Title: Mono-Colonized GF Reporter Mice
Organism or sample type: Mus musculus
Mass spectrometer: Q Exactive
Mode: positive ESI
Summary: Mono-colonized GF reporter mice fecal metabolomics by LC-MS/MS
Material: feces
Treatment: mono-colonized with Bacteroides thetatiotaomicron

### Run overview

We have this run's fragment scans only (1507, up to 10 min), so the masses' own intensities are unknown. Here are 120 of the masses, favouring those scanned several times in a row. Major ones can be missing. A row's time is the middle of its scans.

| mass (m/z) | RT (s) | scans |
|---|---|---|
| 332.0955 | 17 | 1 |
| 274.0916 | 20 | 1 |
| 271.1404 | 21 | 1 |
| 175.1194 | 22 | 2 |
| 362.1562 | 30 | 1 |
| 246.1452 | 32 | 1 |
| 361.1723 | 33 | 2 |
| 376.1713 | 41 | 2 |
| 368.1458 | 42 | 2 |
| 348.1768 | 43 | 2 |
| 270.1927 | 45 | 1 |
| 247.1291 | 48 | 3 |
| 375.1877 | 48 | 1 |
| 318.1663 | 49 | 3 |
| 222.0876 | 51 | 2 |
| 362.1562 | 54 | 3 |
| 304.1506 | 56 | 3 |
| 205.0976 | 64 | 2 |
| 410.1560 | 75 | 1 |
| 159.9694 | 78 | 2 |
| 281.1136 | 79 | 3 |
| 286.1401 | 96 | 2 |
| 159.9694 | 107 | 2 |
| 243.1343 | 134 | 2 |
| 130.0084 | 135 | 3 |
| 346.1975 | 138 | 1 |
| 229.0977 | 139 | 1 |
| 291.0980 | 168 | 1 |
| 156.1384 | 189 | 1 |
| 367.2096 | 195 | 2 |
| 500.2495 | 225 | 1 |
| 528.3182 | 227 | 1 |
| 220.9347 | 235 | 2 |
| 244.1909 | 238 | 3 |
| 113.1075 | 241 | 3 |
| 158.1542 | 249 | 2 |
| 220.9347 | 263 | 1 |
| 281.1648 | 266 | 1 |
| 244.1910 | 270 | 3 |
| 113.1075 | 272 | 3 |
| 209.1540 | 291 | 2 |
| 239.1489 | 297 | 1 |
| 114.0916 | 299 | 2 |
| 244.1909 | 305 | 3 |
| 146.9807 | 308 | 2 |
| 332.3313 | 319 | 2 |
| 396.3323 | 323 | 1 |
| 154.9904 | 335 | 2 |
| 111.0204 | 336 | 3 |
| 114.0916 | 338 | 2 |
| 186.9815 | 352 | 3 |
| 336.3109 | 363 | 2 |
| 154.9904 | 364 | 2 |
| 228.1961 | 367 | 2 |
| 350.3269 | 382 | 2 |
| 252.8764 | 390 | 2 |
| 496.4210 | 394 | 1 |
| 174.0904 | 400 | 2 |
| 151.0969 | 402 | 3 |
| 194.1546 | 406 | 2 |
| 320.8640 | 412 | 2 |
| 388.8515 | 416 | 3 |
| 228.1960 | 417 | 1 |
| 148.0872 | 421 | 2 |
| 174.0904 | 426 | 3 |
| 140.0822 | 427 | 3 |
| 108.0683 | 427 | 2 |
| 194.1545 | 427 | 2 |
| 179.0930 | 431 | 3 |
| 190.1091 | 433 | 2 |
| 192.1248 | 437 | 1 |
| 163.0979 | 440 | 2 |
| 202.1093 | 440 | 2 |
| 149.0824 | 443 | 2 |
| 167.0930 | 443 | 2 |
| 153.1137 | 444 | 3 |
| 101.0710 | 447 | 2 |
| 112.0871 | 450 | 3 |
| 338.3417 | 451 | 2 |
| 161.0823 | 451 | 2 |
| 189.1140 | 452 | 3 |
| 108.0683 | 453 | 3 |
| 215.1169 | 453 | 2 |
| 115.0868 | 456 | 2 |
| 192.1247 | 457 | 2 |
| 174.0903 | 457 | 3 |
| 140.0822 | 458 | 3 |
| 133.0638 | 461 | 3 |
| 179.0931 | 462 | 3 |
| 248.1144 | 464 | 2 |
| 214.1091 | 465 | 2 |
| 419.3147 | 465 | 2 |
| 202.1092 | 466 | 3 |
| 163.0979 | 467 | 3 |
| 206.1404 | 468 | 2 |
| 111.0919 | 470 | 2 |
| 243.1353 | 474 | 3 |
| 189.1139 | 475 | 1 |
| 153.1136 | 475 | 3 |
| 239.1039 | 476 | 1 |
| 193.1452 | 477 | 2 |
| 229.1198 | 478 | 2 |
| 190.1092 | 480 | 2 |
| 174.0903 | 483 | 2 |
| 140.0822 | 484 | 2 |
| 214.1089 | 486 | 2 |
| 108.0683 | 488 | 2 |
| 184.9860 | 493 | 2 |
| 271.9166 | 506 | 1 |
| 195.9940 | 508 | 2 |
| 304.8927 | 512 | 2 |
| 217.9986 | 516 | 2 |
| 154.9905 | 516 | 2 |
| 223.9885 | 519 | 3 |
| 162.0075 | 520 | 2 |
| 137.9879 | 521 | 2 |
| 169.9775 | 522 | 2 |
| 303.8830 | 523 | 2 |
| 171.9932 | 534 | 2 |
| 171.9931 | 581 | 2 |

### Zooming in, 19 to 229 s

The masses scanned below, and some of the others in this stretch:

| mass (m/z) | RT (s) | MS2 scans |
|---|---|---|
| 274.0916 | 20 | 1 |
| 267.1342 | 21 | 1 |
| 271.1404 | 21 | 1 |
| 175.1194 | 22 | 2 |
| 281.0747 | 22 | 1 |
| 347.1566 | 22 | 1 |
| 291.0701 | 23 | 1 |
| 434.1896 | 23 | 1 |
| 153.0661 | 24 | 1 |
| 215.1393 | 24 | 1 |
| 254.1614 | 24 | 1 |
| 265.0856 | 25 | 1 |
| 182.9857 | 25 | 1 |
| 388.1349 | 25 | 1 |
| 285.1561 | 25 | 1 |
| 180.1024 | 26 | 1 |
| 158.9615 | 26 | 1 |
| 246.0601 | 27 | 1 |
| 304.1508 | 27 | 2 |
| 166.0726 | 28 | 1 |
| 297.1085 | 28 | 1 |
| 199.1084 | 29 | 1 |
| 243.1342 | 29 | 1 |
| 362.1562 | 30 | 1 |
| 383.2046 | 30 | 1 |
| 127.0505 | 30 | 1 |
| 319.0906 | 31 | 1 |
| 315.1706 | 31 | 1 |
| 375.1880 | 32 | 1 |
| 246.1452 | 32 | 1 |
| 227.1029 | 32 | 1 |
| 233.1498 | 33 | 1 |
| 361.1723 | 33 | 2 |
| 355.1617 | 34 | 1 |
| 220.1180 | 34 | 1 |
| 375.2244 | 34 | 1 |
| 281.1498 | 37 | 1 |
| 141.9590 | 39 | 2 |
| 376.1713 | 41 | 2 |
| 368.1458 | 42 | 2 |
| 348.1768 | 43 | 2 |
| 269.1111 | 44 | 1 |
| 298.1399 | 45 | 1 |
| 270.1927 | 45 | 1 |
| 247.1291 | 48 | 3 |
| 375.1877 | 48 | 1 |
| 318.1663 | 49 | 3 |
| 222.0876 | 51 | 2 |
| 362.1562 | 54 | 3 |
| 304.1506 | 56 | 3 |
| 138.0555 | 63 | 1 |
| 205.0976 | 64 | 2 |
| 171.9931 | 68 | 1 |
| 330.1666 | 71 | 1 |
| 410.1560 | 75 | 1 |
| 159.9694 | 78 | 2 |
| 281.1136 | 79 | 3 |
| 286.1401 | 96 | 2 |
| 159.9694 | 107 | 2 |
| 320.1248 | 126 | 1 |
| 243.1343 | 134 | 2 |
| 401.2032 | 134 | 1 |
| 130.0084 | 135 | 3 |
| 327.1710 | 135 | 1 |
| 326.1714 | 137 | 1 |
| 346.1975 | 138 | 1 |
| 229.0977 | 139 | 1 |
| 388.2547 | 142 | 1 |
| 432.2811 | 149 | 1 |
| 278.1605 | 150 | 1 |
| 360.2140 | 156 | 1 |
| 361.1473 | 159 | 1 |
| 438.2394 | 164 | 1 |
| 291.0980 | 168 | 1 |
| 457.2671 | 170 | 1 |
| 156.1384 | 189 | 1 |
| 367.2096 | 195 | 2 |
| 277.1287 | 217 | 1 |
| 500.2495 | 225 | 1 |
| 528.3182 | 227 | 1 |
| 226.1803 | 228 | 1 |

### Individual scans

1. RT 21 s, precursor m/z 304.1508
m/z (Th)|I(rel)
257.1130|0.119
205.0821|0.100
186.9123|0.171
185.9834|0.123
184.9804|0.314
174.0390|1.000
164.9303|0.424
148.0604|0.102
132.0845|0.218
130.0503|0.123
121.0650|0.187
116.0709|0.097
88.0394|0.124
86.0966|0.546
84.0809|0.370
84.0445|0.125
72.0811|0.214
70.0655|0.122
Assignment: Likely formula C12H21N3O6 ([M+H]+, ion C12H22N3O6+).

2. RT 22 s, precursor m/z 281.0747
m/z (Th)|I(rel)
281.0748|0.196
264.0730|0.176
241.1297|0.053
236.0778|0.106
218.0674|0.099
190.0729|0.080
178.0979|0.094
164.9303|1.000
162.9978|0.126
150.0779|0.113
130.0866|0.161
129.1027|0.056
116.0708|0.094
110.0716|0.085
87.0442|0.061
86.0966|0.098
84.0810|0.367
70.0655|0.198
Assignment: Ion formula probably C10H14N2NaO6+. Another ion of the same compound would help confirm this.

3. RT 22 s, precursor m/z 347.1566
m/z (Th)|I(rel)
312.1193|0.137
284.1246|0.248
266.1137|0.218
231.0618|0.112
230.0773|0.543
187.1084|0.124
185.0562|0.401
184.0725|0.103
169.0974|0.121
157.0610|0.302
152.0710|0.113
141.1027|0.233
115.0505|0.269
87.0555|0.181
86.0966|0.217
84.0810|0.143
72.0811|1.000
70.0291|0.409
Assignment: Likely formula C13H22N4O7 ([M+H]+, ion C13H23N4O7+).
Peak formulas, by exact mass: 312.1193: C13H18N3O6+; 284.1246: C12H18N3O5+; 266.1137: C12H16N3O4+; 231.0618: C8H11N2O6+; 230.0773: C8H12N3O5+; 187.1084: C8H15N2O3+; 185.0562: C7H9N2O4+; 169.0974: C8H13N2O2+; 157.0610: C6H9N2O3+; 152.0710: C8H10NO2+; 141.1027: C7H13N2O+; 115.0505: C4H7N2O2+; 87.0555: C3H7N2O+; 86.0966: C5H12N+; 84.0810: C5H10N+; 72.0811: C4H10N+; 70.0291: C3H4NO+
Possible structures for C13H22N4O7 [M+H]+ (probability): Asp-Asn-Val, CC(C)C(NC(=O)C(CC(N)=O)NC(=O)C(N)CC(=O)O)C(=O)O 0.07; Asn-Asp-Val, CC(C)C(NC(=O)C(CC(=O)O)NC(=O)C(N)CC(N)=O)C(=O)O 0.06; other 0.87

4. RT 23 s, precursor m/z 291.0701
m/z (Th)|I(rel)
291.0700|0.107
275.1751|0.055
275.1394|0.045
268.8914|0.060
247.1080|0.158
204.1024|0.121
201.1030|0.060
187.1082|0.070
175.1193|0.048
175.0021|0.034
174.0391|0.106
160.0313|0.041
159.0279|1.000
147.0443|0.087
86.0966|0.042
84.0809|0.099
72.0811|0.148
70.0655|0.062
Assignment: Likely formula C10H12N4O5 ([M+Na]+, ion C10H12N4NaO5+).
Peak formulas, by exact mass: 291.0700: C10H12N4NaO5+ precursor; 174.0391: C6H8NO5+; 159.0279: C5H4N4NaO+; 84.0809: C5H10N+; 72.0811: C4H10N+; 70.0655: C4H8N+

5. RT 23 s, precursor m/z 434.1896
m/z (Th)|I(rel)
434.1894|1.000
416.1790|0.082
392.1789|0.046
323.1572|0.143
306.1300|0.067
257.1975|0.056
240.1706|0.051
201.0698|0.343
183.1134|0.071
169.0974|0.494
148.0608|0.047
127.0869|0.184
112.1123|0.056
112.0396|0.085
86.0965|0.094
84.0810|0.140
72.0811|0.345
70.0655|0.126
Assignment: Likely formula C17H31N5O4S2 ([M+H]+, ion C17H32N5O4S2+).
Peak formulas, by exact mass: 434.1894: C17H32N5O4S2+ precursor; 416.1790: C17H30N5O3S2+; 392.1789: C15H30N5O3S2+; 323.1572: C12H27N4O2S2+; 306.1300: C12H24N3O2S2+; 257.1975: C12H25N4O2+; 240.1706: C12H22N3O2+; 183.1134: C9H15N2O2+; 169.0974: C8H13N2O2+; 148.0608: C5H10NO4+; 127.0869: C6H11N2O+; 112.1123: C7H14N+; 112.0396: C5H6NO2+; 86.0965: C5H12N+; 84.0810: C5H10N+; 72.0811: C4H10N+; 70.0655: C4H8N+

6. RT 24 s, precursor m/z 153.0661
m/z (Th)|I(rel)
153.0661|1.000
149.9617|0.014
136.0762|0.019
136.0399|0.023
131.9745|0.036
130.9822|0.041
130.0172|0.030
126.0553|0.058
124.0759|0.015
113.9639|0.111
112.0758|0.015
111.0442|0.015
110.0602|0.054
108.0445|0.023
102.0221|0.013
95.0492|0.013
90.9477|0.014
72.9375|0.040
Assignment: Ion formula C7H9N2O2+; adduct and structure open. May be an in-source fragment.

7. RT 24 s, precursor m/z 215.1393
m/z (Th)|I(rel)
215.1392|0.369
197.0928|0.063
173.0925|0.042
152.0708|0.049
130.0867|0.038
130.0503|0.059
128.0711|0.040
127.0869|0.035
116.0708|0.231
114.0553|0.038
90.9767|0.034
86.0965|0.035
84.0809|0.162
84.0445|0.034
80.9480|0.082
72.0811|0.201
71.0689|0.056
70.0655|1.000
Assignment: Likely formula C10H18N2O3 ([M+H]+, ion C10H19N2O3+). Likely class: Carboxylic acids and derivatives.
Peak formulas, by exact mass: 215.1392: C10H19N2O3+ precursor; 173.0925: C7H13N2O3+; 152.0708: C8H10NO2+; 130.0503: C5H8NO3+; 128.0711: C6H10NO2+; 116.0708: C5H10NO2+; 84.0809: C5H10N+; 72.0811: C4H10N+; 70.0655: C4H8N+
Possible structures for C10H18N2O3 [M+H]+ (probability): H-Pro-Val-OH, CC(C)C(NC(=O)C1CCCN1)C(=O)O 0.16; other 0.84

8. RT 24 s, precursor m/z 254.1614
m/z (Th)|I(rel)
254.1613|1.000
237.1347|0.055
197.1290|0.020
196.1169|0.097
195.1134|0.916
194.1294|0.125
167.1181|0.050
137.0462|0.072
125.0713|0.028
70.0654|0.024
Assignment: [M+H]+ of C11H19N5O2; a weak lead is Verpacamide A, NC(N)=NCCCC1NC(=O)C2CCCN2C1=O or something close to it.
Peak formulas, by exact mass: 254.1613: C11H20N5O2+ precursor; 237.1347: C11H17N4O2+; 195.1134: C10H15N2O2+; 194.1294: C10H16N3O+; 167.1181: C9H15N2O+; 137.0462: C5H5N4O+

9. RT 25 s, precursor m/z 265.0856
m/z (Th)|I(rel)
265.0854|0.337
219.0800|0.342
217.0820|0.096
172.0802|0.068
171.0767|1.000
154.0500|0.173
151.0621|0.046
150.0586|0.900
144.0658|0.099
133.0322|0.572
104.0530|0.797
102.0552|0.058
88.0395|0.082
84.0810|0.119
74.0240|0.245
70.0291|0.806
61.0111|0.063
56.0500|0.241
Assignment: Likely CSCCC(NC(=O)CC(N)C(=O)O)C(=O)O (C9H16N2O5S, [M+H]+).
Peak formulas, by exact mass: 265.0854: C9H17N2O5S+ precursor; 219.0800: C8H15N2O3S+; 217.0820: C8H13N2O5+; 171.0767: C7H11N2O3+; 154.0500: C7H8NO3+; 150.0586: C5H12NO2S+ (*NC(CCSC)C(=O)O); 144.0658: C6H10NO3+; 133.0322: C5H9O2S+ (*C(CCSC)C(=O)O); 104.0530: C4H10NS+; 102.0552: C4H8NO2+; 88.0395: C3H6NO2+; 84.0810: C5H10N+; 74.0240: C2H4NO2+; 70.0291: C3H4NO+; 61.0111: C2H5S+; 56.0500: C3H6N+
Possible structures for C9H16N2O5S [M+H]+ (probability): CSCCC(NC(=O)CC(N)C(=O)O)C(=O)O 0.79; other 0.21

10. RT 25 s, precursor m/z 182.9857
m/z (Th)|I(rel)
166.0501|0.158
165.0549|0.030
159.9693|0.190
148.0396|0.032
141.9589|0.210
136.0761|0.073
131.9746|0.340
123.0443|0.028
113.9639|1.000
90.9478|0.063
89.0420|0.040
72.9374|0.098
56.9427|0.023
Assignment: Reads as inorganic or metal-containing ion.

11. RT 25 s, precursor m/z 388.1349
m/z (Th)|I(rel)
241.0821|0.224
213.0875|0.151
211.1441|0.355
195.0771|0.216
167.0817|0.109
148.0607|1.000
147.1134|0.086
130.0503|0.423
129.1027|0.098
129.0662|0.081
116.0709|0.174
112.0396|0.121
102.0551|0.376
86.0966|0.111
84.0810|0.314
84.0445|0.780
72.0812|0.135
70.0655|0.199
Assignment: Ion formula probably C15H22N3O9+.
Peak formulas, by exact mass: 241.0821: C10H13N2O5+; 213.0875: C9H13N2O4+; 211.1441: C11H19N2O2+; 195.0771: C9H11N2O3+; 167.0817: C8H11N2O2+; 148.0607: C5H10NO4+; 147.1134: C6H15N2O2+; 130.0503: C5H8NO3+; 129.1027: C6H13N2O+; 129.0662: C5H9N2O2+; 116.0709: C5H10NO2+; 112.0396: C5H6NO2+; 102.0551: C4H8NO2+; 86.0966: C5H12N+; 84.0810: C5H10N+; 84.0445: C4H6NO+; 72.0812: C4H10N+; 70.0655: C4H8N+
Possible structures for C15H21N3O9 [M+H]+ (probability): O=C(O)CCC(NC(=O)C(CCC(=O)O)NC(=O)C1CCC(=O)N1)C(=O)O (in silico) 0.11; other 0.89

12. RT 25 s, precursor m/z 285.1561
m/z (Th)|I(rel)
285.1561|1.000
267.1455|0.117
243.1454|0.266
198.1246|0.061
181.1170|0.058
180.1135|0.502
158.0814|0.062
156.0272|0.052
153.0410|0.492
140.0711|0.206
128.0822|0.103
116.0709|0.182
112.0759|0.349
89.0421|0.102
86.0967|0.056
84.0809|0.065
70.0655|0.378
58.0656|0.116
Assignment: Likely formula C12H20N4O4 ([M+H]+, ion C12H21N4O4+).
Peak formulas, by exact mass: 285.1561: C12H21N4O4+ precursor; 267.1455: C12H19N4O3+; 243.1454: C10H19N4O3+; 198.1246: C9H16N3O2+; 180.1135: C9H14N3O+; 158.0814: C7H12NO3+; 156.0272: C4H4N4O3+•; 153.0410: C5H5N4O2+; 140.0711: C7H10NO2+; 128.0822: C5H10N3O+; 116.0709: C5H10NO2+; 112.0759: C6H10NO+; 86.0967: C5H12N+; 84.0809: C5H10N+; 70.0655: C4H8N+; 58.0656: C3H8N+

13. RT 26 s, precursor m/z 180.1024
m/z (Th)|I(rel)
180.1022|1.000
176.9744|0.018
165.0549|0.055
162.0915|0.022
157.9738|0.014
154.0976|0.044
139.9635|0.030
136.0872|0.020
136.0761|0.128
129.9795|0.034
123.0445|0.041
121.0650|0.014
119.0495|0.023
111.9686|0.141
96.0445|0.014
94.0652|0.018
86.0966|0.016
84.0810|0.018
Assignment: Ion formula C10H14NO2+; adduct and structure open.

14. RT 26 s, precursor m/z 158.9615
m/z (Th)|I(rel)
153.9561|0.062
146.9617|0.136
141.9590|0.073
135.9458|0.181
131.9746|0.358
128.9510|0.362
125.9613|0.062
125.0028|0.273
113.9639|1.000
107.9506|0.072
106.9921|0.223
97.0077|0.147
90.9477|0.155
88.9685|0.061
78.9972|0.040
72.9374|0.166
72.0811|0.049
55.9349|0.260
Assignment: Reads as salt cluster ion.

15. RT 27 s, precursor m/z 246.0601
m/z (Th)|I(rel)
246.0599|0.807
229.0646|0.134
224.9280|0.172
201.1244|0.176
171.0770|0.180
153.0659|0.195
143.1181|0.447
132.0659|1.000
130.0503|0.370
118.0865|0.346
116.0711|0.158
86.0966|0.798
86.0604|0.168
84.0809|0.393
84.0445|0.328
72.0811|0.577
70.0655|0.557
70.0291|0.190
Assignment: Ion formula probably C9H12NO7+. Another ion of the same compound would help confirm this.

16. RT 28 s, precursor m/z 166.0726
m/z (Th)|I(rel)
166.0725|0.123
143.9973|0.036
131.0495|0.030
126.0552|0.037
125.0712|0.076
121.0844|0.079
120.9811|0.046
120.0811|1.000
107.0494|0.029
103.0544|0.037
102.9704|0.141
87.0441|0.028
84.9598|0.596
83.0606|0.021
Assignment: Ion formula probably C6H8N5O+. This spectrum alone may not be enough to confirm it. Some main peaks are unassigned, so the spectrum may be mixed.

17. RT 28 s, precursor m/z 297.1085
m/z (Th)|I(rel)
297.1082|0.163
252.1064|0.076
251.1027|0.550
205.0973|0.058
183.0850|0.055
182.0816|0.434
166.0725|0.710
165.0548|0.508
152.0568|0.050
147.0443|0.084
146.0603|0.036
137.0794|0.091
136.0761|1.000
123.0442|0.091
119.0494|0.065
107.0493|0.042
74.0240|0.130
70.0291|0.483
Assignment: [M+H]+ of C13H16N2O6; best candidate, uncertain: NC(CC(=O)NC(Cc1ccc(O)cc1)C(=O)O)C(=O)O.
Peak formulas, by exact mass: 297.1082: C13H17N2O6+ precursor; 251.1027: C12H15N2O4+; 205.0973: C11H13N2O2+; 182.0816: C9H12NO3+; 165.0548: C9H9O3+; 147.0443: C9H7O2+; 136.0761: C8H10NO+; 123.0442: C7H7O2+; 119.0494: C8H7O+; 107.0493: C7H7O+; 74.0240: C2H4NO2+; 70.0291: C3H4NO+
Possible structures for C13H16N2O6 [M+H]+ (probability): NC(CC(=O)NC(Cc1ccc(O)cc1)C(=O)O)C(=O)O 0.62; Aspartyltyrosine, NC(CC(=O)O)C(=O)NC(Cc1ccc(O)cc1)C(=O)O 0.09; other 0.29

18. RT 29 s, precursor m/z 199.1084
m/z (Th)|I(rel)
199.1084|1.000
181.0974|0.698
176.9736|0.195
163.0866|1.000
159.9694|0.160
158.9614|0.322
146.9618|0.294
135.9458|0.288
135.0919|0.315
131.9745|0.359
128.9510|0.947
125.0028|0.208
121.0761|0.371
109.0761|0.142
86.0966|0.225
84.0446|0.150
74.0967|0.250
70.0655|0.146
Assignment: Ion formula probably C9H15N2O3+.
Peak formulas, by exact mass: 199.1084: C9H15N2O3+ precursor; 181.0974: C9H13N2O2+; 163.0866: C9H11N2O+; 135.0919: C8H11N2+; 121.0761: C7H9N2+; 109.0761: C6H9N2+; 86.0966: C5H12N+; 84.0446: C4H6NO+; 74.0967: C4H12N+; 70.0655: C4H8N+

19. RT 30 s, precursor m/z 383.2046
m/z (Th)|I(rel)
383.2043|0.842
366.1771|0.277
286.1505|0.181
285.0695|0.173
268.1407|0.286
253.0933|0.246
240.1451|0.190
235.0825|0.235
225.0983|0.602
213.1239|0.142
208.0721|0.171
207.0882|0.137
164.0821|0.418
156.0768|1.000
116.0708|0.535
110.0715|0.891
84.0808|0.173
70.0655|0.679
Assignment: Likely formula C16H26N6O5 ([M+H]+, ion C16H27N6O5+).
Peak formulas, by exact mass: 383.2043: C16H27N6O5+ precursor; 366.1771: C16H24N5O5+; 286.1505: C11H20N5O4+; 268.1407: C11H18N5O3+; 253.0933: C10H13N4O4+; 240.1451: C10H18N5O2+; 235.0825: C10H11N4O3+; 225.0983: C9H13N4O3+; 213.1239: C10H17N2O3+; 208.0721: C9H10N3O3+; 207.0882: C9H11N4O2+; 164.0821: C8H10N3O+; 156.0768: C6H10N3O2+; 116.0708: C5H10NO2+; 110.0715: C5H8N3+; 84.0808: C5H10N+; 70.0655: C4H8N+
Possible structures for C16H26N6O5 [M+H]+ (probability): N=C(N)NCCCC(NC(=O)C1CCC(=O)N1)C(=O)N1CCCC1C(=O)O (in silico) 0.15; other 0.85

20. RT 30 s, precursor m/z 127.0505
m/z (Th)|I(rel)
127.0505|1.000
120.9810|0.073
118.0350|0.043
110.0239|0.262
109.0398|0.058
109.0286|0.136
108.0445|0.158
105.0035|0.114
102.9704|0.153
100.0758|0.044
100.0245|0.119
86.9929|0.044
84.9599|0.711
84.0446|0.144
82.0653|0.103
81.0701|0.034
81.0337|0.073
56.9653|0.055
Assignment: Likely formula C5H6N2O2 ([M+H]+, ion C5H7N2O2+).

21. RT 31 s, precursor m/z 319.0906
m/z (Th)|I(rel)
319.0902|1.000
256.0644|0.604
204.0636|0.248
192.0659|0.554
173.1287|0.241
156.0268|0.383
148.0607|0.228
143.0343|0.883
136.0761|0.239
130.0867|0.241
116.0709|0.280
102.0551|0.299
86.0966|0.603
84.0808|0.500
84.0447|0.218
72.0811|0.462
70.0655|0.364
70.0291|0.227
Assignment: Comes out with scan 17, and the two masses fit one molecule, C13H16N2O6, as [M+H]+ there and [M+Na]+ here. That would make the ion C13H16N2NaO6+.
Peak formulas, by exact mass: 319.0902: C13H16N2NaO6+ precursor; 204.0636: C9H11NNaO3+; 192.0659: C10H10NO3+; 156.0268: C4H7NNaO4+; 148.0607: C5H10NO4+; 143.0343: C6H7O4+; 136.0761: C8H10NO+; 130.0867: C6H12NO2+; 116.0709: C5H10NO2+; 102.0551: C4H8NO2+; 86.0966: C5H12N+; 84.0808: C5H10N+; 84.0447: C4H6NO+; 72.0811: C4H10N+; 70.0655: C4H8N+; 70.0291: C3H4NO+

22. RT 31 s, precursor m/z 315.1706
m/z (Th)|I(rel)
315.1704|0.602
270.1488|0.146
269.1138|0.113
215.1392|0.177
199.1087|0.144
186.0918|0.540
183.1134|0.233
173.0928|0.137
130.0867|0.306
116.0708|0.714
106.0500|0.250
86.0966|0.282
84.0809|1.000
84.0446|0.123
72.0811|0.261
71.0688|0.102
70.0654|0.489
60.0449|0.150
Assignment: Precursor loses CH3NO to 270.1488. Candidate ion formulas, none certain: C18H23N2O3+ 0.78. The first would be C18H22N2O3 as [M+H]+. If C18H23N2O3+: fragment formulas: 270.1488 C17H20NO2+, 215.1392 C10H19N2O3+, 199.1087 C9H15N2O3+, 186.0918 C12H12NO+, 183.1134 C9H15N2O2+, 173.0928 C7H13N2O3+, 130.0867 C6H12NO2+, 116.0708 C5H10NO2+, 106.0500 C3H8NO3+, 86.0966 C5H12N+, 84.0809 C5H10N+, 84.0446 C4H6NO+, 72.0811 C4H10N+, 70.0654 C4H8N+, 60.0449 C2H6NO+. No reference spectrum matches.

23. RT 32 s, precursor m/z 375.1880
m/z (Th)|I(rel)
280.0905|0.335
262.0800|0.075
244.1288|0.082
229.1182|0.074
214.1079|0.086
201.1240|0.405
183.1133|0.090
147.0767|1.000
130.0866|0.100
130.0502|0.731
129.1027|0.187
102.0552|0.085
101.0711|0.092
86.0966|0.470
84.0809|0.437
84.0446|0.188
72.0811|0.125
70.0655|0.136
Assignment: [M+H]+ of C15H26N4O7; a weak lead is Leu-Asp-Gln, CC(C)CC(N)C(=O)NC(CC(=O)O)C(=O)NC(CCC(N)=O)C(=O)O or something close to it.
Peak formulas, by exact mass: 244.1288: C10H18N3O4+; 229.1182: C10H17N2O4+; 214.1079: C10H16NO4+; 201.1240: C9H17N2O3+; 183.1133: C9H15N2O2+; 147.0767: C5H11N2O3+; 130.0866: C6H12NO2+; 130.0502: C5H8NO3+; 129.1027: C6H13N2O+; 102.0552: C4H8NO2+; 101.0711: C4H9N2O+; 86.0966: C5H12N+; 84.0809: C5H10N+; 84.0446: C4H6NO+; 72.0811: C4H10N+; 70.0655: C4H8N+

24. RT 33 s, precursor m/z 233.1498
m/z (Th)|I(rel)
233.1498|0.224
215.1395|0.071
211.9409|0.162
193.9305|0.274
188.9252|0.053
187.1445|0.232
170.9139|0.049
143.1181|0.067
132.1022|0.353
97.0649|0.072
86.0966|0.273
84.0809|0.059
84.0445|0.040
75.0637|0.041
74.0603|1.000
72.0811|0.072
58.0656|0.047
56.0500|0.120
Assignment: Likely formula C10H20N2O4 ([M+H]+, ion C10H21N2O4+).
Peak formulas, by exact mass: 233.1498: C10H21N2O4+ precursor; 215.1395: C10H19N2O3+; 187.1445: C9H19N2O2+; 143.1181: C7H15N2O+; 132.1022: C6H14NO2+; 97.0649: C6H9O+; 86.0966: C5H12N+; 84.0809: C5H10N+; 74.0603: C3H8NO+; 72.0811: C4H10N+; 58.0656: C3H8N+; 56.0500: C3H6N+

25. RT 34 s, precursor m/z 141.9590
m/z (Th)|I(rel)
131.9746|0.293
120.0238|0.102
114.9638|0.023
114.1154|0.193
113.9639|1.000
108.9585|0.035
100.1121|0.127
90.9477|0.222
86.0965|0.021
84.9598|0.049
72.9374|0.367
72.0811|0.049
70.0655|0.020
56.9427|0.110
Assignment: Reads as inorganic or metal-containing ion.

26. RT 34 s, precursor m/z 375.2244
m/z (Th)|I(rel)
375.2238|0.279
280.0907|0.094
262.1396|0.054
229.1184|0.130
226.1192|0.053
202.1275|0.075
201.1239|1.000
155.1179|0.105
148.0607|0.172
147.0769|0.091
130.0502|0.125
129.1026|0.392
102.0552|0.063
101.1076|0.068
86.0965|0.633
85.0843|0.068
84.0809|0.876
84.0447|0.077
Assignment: [M+H]+ of C16H30N4O6; a weak lead is Lys-Ile-Asp, CCC(C)C(NC(=O)C(N)CCCCN)C(=O)NC(CC(=O)O)C(=O)O or something close to it.
Peak formulas, by exact mass: 375.2238: C16H31N4O6+ precursor; 262.1396: C10H20N3O5+; 229.1184: C10H17N2O4+; 226.1192: C10H16N3O3+; 201.1239: C9H17N2O3+; 155.1179: C8H15N2O+; 148.0607: C5H10NO4+; 147.0769: C5H11N2O3+; 130.0502: C5H8NO3+; 129.1026: C6H13N2O+; 102.0552: C4H8NO2+; 101.1076: C5H13N2+; 86.0965: C5H12N+; 84.0809: C5H10N+; 84.0447: C4H6NO+

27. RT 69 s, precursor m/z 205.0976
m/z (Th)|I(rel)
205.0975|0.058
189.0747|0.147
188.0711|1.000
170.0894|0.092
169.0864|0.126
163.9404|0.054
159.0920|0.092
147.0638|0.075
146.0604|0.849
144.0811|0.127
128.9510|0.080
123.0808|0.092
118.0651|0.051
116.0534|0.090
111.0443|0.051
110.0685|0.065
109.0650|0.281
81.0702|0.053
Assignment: Likely formula C11H12N2O2 ([M+H]+, ion C11H13N2O2+).
Peak formulas, by exact mass: 205.0975: C11H13N2O2+ precursor; 188.0711: C11H10NO2+; 159.0920: C10H11N2+; 146.0604: C9H8NO+; 144.0811: C10H10N+; 123.0808: C8H11O+; 118.0651: C8H8N+; 111.0443: C6H7O2+; 109.0650: C7H9O+; 81.0702: C6H9+
Possible structures for C11H12N2O2 [M+H]+ (probability): Tryptophan, NC(Cc1c[nH]c2ccccc12)C(=O)O 0.40; other 0.60

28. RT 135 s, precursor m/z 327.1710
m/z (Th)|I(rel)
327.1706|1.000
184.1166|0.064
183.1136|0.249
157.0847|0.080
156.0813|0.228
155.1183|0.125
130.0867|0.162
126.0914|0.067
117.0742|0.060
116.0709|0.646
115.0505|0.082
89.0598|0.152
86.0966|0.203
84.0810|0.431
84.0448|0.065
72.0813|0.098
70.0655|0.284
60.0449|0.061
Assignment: C19H23N2O3+ fits the precursor's mass; [M+H]+ of C19H22N2O3. Structure not assigned.
Peak formulas, by exact mass: 327.1706: C19H23N2O3+ precursor; 183.1136: C9H15N2O2+; 156.0813: C11H10N+; 155.1183: C8H15N2O+; 130.0867: C6H12NO2+; 126.0914: C7H12NO+; 116.0709: C5H10NO2+; 115.0505: C4H7N2O2+; 86.0966: C5H12N+; 84.0810: C5H10N+; 84.0448: C4H6NO+; 72.0813: C4H10N+; 70.0655: C4H8N+; 60.0449: C2H6NO+

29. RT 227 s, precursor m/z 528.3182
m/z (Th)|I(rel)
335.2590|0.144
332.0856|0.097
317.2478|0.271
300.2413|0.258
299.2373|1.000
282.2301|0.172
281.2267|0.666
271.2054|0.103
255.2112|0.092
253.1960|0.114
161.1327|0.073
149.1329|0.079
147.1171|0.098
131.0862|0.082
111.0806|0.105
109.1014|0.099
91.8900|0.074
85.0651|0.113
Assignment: Likely formula C27H42O9 ([M+NH4]+, ion C27H46NO9+).
Peak formulas, by exact mass: 335.2590: C21H35O3+; 317.2478: C21H33O2+; 299.2373: C21H31O+; 281.2267: C21H29+; 271.2054: C19H27O+; 255.2112: C19H27+; 253.1960: C19H25+; 161.1327: C12H17+; 149.1329: C11H17+; 147.1171: C11H15+; 131.0862: C10H11+; 111.0806: C7H11O+; 109.1014: C8H13+; 85.0651: C5H9O+

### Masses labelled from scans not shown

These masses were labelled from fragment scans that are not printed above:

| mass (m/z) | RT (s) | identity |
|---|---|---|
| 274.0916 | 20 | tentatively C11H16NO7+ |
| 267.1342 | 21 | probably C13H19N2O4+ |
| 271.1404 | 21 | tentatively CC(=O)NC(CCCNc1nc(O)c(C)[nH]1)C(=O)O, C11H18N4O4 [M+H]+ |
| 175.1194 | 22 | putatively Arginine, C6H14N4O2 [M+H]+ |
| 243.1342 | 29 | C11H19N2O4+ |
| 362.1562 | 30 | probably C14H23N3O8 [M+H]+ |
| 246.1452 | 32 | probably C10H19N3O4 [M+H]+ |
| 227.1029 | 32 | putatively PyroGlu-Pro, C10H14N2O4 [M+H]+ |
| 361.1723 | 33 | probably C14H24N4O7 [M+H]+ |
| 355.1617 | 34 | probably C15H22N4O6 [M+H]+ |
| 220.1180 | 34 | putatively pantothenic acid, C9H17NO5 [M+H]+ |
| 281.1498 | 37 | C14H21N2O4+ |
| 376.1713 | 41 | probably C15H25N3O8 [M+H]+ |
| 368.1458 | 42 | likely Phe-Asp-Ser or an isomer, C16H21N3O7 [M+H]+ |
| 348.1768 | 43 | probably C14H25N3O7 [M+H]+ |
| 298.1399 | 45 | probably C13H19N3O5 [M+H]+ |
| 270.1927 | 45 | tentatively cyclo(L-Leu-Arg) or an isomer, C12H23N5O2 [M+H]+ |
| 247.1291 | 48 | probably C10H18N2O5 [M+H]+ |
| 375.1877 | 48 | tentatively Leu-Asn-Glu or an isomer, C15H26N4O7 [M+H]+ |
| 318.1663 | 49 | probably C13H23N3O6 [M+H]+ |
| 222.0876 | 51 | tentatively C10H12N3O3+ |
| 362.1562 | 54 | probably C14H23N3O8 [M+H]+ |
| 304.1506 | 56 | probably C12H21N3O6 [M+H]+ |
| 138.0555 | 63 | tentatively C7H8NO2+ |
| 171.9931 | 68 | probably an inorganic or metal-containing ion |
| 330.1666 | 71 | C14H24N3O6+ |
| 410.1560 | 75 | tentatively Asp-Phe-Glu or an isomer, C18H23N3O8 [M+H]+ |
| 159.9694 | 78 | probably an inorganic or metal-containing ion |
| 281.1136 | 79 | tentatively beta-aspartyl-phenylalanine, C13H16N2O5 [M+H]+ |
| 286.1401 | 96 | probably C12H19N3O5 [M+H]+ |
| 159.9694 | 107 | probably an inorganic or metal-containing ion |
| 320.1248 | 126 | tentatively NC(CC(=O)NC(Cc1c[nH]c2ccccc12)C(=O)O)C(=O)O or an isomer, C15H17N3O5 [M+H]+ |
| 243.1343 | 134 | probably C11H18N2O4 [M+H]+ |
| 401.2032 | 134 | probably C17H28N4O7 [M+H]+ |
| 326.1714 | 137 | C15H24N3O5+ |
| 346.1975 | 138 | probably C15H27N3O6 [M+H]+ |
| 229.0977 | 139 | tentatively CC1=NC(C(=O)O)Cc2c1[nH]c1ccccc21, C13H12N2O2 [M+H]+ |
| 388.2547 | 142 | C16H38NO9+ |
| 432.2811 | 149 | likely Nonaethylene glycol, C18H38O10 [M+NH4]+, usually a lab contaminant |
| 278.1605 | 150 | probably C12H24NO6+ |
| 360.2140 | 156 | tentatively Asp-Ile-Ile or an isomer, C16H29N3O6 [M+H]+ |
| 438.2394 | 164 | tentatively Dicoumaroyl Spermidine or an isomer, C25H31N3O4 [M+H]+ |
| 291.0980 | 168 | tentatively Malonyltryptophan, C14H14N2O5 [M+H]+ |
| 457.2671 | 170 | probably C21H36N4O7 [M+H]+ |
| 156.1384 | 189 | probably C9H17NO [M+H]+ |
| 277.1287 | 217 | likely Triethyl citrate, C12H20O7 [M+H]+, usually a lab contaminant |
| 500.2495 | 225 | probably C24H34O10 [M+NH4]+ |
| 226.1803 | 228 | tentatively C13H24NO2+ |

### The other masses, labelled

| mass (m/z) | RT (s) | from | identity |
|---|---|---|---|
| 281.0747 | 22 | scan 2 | tentatively C10H14N2NaO6+ |
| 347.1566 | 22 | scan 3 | probably C13H22N4O7 [M+H]+ |
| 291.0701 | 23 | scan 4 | probably C10H12N4O5 [M+Na]+ |
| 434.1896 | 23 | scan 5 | probably C17H31N5O4S2 [M+H]+ |
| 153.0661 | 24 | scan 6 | probably C7H9N2O2+ |
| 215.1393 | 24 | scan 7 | probably C10H18N2O3 [M+H]+ |
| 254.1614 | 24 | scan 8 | tentatively Verpacamide A or an isomer, C11H19N5O2 [M+H]+ |
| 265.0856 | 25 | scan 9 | likely CSCCC(NC(=O)CC(N)C(=O)O)C(=O)O, C9H16N2O5S [M+H]+ |
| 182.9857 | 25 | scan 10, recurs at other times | probably an inorganic or metal-containing ion (perhaps background, or a peak's tail) |
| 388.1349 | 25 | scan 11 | tentatively C15H22N3O9+ |
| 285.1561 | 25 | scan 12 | probably C12H20N4O4 [M+H]+ |
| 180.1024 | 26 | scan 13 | probably C10H14NO2+ |
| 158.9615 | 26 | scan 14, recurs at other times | probably a salt cluster ion (perhaps background, or a peak's tail) |
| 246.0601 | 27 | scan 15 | tentatively C9H12NO7+ |
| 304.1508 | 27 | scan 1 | probably C12H21N3O6 [M+H]+ |
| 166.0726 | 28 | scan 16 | tentatively C6H8N5O+ (the spectrum may be mixed) |
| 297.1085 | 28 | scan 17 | tentatively NC(CC(=O)NC(Cc1ccc(O)cc1)C(=O)O)C(=O)O, C13H16N2O6 [M+H]+ |
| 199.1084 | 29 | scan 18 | tentatively C9H15N2O3+ |
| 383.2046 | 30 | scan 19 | probably C16H26N6O5 [M+H]+ |
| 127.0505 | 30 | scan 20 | probably C5H6N2O2 [M+H]+ |
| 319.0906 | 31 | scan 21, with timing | probably [M+Na]+ of the molecule that gives 297.1085 (tentatively NC(CC(=O)NC(Cc1ccc(O)cc1)C(=O)O)C(=O)O) |
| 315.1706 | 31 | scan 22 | not assigned |
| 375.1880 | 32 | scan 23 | tentatively Leu-Asp-Gln or an isomer, C15H26N4O7 [M+H]+ |
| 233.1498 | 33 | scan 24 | probably C10H20N2O4 [M+H]+ |
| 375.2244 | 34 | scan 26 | tentatively Lys-Ile-Asp or an isomer, C16H30N4O6 [M+H]+ |
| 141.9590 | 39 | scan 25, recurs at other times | probably an inorganic or metal-containing ion (perhaps background, or a peak's tail) |
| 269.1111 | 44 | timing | probably [M+Na]+ of the molecule that gives 247.1291 (C10H18N2O5) |
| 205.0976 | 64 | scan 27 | probably C11H12N2O2 [M+H]+ |
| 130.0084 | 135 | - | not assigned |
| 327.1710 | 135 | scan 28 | probably C19H22N2O3 [M+H]+ |
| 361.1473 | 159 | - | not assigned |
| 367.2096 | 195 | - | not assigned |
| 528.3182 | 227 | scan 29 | probably C27H42O9 [M+NH4]+ |

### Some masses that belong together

- At 28 s, 2 masses probably come from one molecule, tentatively NC(CC(=O)NC(Cc1ccc(O)cc1)C(=O)O)C(=O)O (C13H16N2O6): 297.1085 [M+H]+ and 319.0906 [M+Na]+.
- At 48 s, 2 masses probably come from one molecule, C10H18N2O5: 247.1291 [M+H]+ and 269.1111 [M+Na]+.